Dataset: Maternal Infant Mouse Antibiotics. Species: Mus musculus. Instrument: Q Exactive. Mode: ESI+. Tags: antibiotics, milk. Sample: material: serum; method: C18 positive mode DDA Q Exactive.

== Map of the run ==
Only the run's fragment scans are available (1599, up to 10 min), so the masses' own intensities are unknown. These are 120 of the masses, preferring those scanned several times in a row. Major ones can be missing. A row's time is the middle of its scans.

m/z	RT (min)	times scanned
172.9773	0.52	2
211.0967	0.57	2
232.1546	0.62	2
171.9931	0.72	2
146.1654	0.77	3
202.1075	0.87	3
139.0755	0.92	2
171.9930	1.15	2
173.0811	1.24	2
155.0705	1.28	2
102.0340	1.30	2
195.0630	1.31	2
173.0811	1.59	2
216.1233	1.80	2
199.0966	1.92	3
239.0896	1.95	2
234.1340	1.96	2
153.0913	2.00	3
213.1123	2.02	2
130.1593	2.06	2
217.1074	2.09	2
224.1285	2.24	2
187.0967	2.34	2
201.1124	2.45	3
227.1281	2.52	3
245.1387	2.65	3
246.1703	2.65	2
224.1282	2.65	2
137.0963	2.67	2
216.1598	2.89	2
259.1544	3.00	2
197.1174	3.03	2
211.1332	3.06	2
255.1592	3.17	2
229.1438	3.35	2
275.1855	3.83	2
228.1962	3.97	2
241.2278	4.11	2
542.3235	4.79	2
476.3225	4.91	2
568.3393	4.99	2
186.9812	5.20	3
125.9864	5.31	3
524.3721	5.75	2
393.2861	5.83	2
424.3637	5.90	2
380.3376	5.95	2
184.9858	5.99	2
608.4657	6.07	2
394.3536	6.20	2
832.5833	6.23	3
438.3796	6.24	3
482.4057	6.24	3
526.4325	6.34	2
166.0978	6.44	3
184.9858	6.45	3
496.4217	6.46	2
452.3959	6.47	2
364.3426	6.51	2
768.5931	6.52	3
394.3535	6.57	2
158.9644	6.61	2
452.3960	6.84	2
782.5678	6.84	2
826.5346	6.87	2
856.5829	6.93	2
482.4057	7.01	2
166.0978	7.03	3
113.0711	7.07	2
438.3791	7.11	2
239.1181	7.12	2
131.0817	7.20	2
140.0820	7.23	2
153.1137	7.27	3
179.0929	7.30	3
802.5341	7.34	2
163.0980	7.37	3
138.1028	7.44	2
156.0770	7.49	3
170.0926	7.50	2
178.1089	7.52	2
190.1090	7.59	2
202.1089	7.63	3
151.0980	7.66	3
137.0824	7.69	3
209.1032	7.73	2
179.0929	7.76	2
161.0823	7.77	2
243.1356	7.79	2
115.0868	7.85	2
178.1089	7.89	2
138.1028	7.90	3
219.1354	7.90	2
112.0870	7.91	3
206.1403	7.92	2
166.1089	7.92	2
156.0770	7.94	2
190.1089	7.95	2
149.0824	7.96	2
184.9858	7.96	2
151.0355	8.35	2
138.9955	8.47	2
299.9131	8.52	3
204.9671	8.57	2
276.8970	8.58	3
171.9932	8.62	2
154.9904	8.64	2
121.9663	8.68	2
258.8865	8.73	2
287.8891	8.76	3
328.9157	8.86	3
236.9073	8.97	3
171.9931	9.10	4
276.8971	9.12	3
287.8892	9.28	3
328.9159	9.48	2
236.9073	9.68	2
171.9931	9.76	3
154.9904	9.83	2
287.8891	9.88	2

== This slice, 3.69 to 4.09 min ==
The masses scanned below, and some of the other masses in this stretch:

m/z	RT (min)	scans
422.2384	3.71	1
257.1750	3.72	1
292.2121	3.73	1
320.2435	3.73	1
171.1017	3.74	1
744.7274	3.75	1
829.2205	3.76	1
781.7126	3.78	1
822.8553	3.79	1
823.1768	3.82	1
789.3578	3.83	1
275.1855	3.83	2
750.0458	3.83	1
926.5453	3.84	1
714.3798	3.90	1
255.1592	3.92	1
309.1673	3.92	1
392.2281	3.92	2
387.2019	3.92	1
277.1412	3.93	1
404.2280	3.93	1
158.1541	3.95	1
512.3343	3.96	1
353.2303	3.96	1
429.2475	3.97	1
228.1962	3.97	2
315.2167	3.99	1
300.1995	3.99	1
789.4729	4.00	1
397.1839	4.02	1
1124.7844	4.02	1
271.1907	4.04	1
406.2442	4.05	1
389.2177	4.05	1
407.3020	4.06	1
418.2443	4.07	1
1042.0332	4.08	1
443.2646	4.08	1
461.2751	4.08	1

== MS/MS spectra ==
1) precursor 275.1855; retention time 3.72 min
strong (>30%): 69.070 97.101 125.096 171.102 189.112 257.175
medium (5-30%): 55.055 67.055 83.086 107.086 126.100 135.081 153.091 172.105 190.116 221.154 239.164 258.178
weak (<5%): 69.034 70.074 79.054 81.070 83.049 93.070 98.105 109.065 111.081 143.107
Fragment formulas: 257.175 C14H25O4+, 125.096 C8H13O+, 97.101 C7H13+. Likely formula C14H26O5 ([M+H]+, ion C14H27O5+). (p = 0.99)

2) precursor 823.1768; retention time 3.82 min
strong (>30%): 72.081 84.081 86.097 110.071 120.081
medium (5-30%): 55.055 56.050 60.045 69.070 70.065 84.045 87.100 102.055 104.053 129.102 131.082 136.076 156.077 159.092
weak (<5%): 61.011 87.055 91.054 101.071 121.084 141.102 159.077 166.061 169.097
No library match. Formula: undetermined. Fragments with one fitting formula: 120.081 C8H10N+, 110.071 C5H8N3+, 86.097 C5H12N+, 84.081 C5H10N+, 72.081 C4H10N+.

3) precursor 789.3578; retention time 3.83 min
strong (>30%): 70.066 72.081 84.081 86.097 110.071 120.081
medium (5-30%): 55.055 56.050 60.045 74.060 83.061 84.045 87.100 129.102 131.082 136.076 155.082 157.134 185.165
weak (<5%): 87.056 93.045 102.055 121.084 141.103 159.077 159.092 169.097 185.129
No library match. Formula: undetermined. Fragments with one fitting formula: 120.081 C8H10N+, 110.071 C5H8N3+, 86.097 C5H12N+, 72.081 C4H10N+, 70.066 C4H8N+.

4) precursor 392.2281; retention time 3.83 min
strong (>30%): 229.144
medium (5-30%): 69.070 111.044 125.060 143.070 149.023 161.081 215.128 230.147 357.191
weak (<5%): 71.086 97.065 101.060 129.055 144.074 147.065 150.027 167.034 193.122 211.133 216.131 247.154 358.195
Fragments: 229.144 C12H21O4+, 215.128 C11H19O4+, 143.070 C7H11O3+. Likely formula C18H30O8 ([M+NH4]+, ion C18H34NO8+). (p = 0.98).
Chance of each structure for C18H30O8 [M+NH4]+: CC(C)(COC(=O)CCCCCC(=O)O)COC(=O)CCCCC(=O)O (in silico) 17%; CC(CCOC(=O)CCCCC(=O)O)CCOC(=O)CCCCC(=O)O 3%; not listed 80%

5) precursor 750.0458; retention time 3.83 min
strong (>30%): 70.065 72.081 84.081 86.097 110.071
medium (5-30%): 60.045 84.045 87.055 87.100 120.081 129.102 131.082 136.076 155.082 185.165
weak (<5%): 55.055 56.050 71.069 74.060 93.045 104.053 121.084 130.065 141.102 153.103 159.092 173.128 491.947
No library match. Formula: undetermined. Fragments with one fitting formula: 110.071 C5H8N3+, 86.097 C5H12N+, 84.081 C5H10N+, 72.081 C4H10N+, 70.065 C4H8N+.

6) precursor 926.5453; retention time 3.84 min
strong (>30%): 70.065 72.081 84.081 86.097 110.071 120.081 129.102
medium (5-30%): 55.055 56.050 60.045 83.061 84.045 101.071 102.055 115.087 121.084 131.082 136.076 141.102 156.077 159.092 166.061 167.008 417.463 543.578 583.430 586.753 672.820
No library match. Formula: undetermined. Fragments with one fitting formula: 120.081 C8H10N+, 110.071 C5H8N3+, 86.097 C5H12N+, 84.081 C5H10N+, 72.081 C4H10N+.

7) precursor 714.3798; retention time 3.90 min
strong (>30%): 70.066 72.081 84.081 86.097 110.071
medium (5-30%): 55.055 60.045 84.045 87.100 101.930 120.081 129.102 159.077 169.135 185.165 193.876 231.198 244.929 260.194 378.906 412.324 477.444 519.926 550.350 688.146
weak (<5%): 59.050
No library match. Formula: undetermined. Fragments with one fitting formula: 110.071 C5H8N3+, 86.097 C5H12N+, 84.081 C5H10N+, 72.081 C4H10N+, 70.066 C4H8N+.

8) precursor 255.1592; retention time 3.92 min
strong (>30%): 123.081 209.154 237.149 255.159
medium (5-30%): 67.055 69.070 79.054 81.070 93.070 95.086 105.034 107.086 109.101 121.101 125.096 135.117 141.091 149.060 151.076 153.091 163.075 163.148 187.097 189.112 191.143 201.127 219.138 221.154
Fragment formulas: 237.149 C14H21O3+, 209.154 C13H21O2+, 123.081 C8H11O+. Composition C14H23O4+; not identified further. (p = 0.99)

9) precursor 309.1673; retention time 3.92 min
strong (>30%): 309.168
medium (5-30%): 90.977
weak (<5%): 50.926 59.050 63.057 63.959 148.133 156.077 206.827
Composition C15H26NaO5+; not identified further. This ion alone may not settle the call.

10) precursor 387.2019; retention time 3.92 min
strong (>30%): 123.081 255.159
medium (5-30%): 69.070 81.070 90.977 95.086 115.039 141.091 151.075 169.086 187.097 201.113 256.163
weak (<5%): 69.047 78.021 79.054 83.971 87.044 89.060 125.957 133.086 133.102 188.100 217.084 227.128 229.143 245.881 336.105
Likely formula C19H30O8 ([M+H]+, ion C19H31O8+). (p = 0.86)

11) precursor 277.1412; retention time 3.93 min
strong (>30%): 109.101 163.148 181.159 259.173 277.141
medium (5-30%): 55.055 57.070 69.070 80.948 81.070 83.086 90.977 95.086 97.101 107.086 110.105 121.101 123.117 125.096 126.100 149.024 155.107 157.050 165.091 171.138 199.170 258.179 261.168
Likely formula C14H22O4 ([M+Na]+, ion C14H22NaO4+). This ion alone may not settle the call. (p = 0.79)

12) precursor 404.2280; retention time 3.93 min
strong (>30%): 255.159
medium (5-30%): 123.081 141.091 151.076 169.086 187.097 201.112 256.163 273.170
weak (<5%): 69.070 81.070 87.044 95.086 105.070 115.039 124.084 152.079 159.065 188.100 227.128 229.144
Appears at about the same time as scan 10, and the two masses fit one molecule, C19H30O8, as [M+H]+ there and [M+NH4]+ here. So this ion is probably C19H34NO8+.

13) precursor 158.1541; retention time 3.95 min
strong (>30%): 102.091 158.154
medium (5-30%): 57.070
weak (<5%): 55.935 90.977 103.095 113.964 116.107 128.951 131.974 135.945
Assigned product ions: 102.091 C5H12NO+, 57.070 C4H9+. Likely formula C9H19NO ([M+H]+, ion C9H20NO+). (p = 0.97)

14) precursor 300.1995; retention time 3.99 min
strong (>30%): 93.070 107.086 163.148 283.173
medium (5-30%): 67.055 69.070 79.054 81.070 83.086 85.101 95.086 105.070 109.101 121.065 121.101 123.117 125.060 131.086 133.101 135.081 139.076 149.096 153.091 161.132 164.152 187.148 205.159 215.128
Fragment formulas: 283.173 C16H27O2S+, 163.148 C12H19+, 107.086 C8H11+, 93.070 C7H9+. Composition C16H30NO2S+; not identified further. (p = 0.93)

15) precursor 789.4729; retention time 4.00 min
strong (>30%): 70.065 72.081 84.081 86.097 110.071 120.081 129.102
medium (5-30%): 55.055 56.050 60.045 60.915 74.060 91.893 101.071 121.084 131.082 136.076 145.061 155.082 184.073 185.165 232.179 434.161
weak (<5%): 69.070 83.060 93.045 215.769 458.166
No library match. Formula: undetermined. Fragments with one fitting formula: 120.081 C8H10N+, 110.071 C5H8N3+, 86.097 C5H12N+, 72.081 C4H10N+, 70.065 C4H8N+.

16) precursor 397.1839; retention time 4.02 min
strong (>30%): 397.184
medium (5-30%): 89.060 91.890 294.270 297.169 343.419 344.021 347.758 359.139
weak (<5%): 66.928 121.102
Best ion formula, uncertain: C18H30NaO8+. A better scan would help confirm this.

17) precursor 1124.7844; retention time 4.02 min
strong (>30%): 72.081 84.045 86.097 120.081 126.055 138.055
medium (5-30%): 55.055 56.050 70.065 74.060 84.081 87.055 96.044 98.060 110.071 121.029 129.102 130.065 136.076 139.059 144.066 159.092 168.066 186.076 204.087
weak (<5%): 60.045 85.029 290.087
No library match. Formula: undetermined. Fragments with one fitting formula: 138.055 C7H8NO2+, 120.081 C8H10N+, 86.097 C5H12N+, 84.045 C4H6NO+, 72.081 C4H10N+.

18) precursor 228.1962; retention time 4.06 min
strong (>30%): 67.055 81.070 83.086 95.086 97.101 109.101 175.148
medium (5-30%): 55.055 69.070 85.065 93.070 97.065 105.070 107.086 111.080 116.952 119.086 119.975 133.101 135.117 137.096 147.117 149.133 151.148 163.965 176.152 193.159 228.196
Composition C13H26NO2+; not identified further. (p = 1.00)

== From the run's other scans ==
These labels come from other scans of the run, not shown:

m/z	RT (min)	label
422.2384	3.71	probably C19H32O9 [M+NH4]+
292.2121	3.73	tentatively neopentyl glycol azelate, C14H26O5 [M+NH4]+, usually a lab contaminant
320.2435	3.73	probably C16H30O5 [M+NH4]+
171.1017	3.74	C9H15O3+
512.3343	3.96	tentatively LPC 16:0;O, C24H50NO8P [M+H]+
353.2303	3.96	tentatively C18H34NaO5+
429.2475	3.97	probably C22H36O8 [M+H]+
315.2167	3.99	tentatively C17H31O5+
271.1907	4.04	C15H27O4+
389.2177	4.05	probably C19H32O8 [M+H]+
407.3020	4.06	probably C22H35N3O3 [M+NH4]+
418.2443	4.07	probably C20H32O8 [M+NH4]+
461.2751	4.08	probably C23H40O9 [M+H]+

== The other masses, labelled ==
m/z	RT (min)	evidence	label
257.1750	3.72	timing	probably [M+H-H2O]+ of the molecule that gives 292.2121 (tentatively neopentyl glycol azelate), usually a lab contaminant
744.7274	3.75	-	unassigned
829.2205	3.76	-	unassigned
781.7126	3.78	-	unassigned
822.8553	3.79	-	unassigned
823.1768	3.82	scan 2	unassigned
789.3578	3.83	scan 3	unassigned
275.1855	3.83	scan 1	probably C14H26O5 [M+H]+
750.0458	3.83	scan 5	unassigned
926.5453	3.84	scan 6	unassigned
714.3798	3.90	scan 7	unassigned
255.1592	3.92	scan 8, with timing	probably [M+H]+ of the molecule that gives 277.1412 (C14H22O4)
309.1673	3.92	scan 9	probably C15H26NaO5+
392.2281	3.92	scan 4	probably C18H30O8 [M+NH4]+
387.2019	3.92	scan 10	probably C19H30O8 [M+H]+
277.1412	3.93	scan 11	probably C14H22O4 [M+Na]+
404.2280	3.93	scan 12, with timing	probably [M+NH4]+ of the molecule that gives 387.2019 (C19H30O8)
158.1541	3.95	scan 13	probably C9H19NO [M+H]+
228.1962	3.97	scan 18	C13H26NO2+
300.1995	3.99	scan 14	C16H30NO2S+
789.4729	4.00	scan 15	unassigned
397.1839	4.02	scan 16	tentatively C18H30NaO8+
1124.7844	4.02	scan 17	unassigned
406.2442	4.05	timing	probably [M+NH4]+ of the molecule that gives 389.2177 (C19H32O8)
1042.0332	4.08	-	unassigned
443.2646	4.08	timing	probably [M+H-H2O]+ of the molecule that gives 461.2751 (C23H40O9)

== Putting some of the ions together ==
- At 3.73 min, 2 masses probably come from one molecule, tentatively neopentyl glycol azelate (C14H26O5), usually a lab contaminant: 292.2121 [M+NH4]+ and 257.1750 [M+H-H2O]+.
- At 3.92 min, 2 masses probably come from one molecule, C19H30O8: 387.2019 [M+H]+ and 404.2280 [M+NH4]+.
- At 3.93 min, 2 masses probably come from one molecule, C14H22O4: 277.1412 [M+Na]+ and 255.1592 [M+H]+.
- At 4.05 min, 2 masses probably come from one molecule, C19H32O8: 389.2177 [M+H]+ and 406.2442 [M+NH4]+.
- At 4.08 min, 2 masses probably come from one molecule, C23H40O9: 461.2751 [M+H]+ and 443.2646 [M+H-H2O]+.